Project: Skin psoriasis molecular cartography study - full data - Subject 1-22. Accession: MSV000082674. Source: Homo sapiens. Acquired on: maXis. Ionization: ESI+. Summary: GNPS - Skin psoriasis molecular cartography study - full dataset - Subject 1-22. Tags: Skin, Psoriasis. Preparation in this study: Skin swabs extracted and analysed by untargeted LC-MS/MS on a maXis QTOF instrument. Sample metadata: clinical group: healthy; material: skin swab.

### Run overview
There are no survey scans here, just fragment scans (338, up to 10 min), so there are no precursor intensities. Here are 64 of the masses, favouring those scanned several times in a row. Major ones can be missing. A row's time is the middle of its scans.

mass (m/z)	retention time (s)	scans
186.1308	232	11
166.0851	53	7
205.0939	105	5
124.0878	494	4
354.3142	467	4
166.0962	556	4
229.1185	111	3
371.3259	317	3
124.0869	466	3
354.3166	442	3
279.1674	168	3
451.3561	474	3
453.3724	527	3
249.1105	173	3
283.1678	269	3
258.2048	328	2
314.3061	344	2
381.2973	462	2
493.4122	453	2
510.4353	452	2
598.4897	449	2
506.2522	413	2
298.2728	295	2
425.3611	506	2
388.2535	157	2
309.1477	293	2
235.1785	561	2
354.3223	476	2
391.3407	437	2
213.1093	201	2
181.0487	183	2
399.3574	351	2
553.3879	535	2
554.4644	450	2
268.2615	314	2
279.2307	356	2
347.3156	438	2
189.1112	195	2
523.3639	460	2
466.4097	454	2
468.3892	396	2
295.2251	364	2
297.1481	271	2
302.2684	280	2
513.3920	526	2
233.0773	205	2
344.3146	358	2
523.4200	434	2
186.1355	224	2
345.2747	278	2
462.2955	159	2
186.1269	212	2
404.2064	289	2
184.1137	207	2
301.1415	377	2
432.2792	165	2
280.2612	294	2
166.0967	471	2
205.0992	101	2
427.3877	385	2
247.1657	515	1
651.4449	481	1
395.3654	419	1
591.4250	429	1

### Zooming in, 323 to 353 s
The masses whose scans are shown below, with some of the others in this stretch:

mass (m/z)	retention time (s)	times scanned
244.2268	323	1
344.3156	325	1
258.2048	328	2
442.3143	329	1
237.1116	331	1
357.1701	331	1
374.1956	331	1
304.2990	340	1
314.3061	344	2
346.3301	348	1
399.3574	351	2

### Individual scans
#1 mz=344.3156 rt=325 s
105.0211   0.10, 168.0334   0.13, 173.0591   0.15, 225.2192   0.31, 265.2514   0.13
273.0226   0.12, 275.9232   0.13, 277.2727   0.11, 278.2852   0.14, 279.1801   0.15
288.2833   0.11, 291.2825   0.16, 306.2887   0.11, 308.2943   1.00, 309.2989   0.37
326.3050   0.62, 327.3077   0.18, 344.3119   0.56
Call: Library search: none. No formula scored well. Neutral losses: H2O to 326.3050, 2 H2O to 308.2943.

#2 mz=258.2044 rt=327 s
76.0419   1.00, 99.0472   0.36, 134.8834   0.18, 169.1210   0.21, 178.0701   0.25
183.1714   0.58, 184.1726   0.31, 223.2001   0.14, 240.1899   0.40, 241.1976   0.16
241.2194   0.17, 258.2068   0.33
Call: Composition C14H28NO3+; not identified further. This scan alone may not settle the call. Much of the strong signal is not assigned to this ion.

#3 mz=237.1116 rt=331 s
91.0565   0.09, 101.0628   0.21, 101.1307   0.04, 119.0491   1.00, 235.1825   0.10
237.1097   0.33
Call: Composition C13H17O4+; not identified further. This scan alone may not settle the call. Estimated probability 0.95.
Chance of each structure for C13H18O5 [M+H-H2O]+:
10% [3-hydroxy-2,2-bis(hydroxymethyl)propyl] 4-methylbenzoate, Cc1ccc(C(=O)OCC(CO)(CO)CO)cc1
90% none of these
Peak assignments:
237.1097: precursor
119.0491: C8H7O+

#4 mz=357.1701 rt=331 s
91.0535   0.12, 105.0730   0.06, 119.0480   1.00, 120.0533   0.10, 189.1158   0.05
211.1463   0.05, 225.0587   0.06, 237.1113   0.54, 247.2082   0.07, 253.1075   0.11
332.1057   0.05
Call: Likely formula C21H24O5 ([M+H]+, ion C21H25O5+). Estimated probability 0.78.
Peak assignments:
253.1075: C13H17O5+
237.1113: C13H17O4+
211.1463: C16H19+
119.0480: C8H7O+
91.0535: C7H7+

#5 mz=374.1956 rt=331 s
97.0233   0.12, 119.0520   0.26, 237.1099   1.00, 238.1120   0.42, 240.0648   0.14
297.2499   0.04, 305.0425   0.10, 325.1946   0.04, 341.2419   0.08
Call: Elutes with scan 4, and together they fit one molecule, C21H24O5, as [M+H]+ there and [M+NH4]+ here. So this ion is probably C21H28NO5+.

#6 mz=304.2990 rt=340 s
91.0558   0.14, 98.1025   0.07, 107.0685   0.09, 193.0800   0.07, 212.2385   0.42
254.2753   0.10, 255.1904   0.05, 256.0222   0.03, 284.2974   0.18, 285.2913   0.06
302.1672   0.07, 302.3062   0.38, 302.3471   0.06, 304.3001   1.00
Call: Composition C21H38N+; not identified further. This scan alone may not settle the call.

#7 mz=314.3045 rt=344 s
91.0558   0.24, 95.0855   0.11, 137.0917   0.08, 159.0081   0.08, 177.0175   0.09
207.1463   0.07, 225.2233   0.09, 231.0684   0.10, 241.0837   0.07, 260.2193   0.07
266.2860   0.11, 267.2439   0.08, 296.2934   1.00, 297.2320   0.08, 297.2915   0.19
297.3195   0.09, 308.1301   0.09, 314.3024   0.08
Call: Likely formula C19H39NO2 ([M+H]+, ion C19H40NO2+). Estimated probability 0.84.
Peak assignments:
314.3024: precursor
296.2934: C19H38NO+
266.2860: C18H36N+
95.0855: C7H11+

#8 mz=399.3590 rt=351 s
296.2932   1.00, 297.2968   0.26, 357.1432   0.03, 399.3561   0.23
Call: Likely pendecamaine, CCCCCCCCCCCCCCCC(=O)NCCC[N+](C)(C)CC(=O)[O-] or a close isomer (C23H46N2O3, [M+H]+). This scan alone may not settle the call. Estimated probability 0.76.
Peak assignments:
399.3561: precursor
296.2932: C19H38NO+

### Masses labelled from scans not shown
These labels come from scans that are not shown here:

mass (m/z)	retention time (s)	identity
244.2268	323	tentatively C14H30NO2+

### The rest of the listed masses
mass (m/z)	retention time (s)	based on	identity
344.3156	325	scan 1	unknown
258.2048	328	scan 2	probably C14H28NO3+ (the spectrum may be mixed)
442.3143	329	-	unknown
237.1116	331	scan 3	probably C13H17O4+
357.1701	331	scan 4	probably C21H24O5 [M+H]+
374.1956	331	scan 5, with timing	probably [M+NH4]+ of the molecule that gives 357.1701 (C21H24O5)
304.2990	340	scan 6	probably C21H38N+
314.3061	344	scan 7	probably C19H39NO2 [M+H]+
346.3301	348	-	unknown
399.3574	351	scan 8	likely pendecamaine or an isomer, C23H46N2O3 [M+H]+, usually a lab contaminant

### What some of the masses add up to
- At 331 s, 2 masses probably come from one molecule, C21H24O5: 357.1701 [M+H]+ and 374.1956 [M+NH4]+.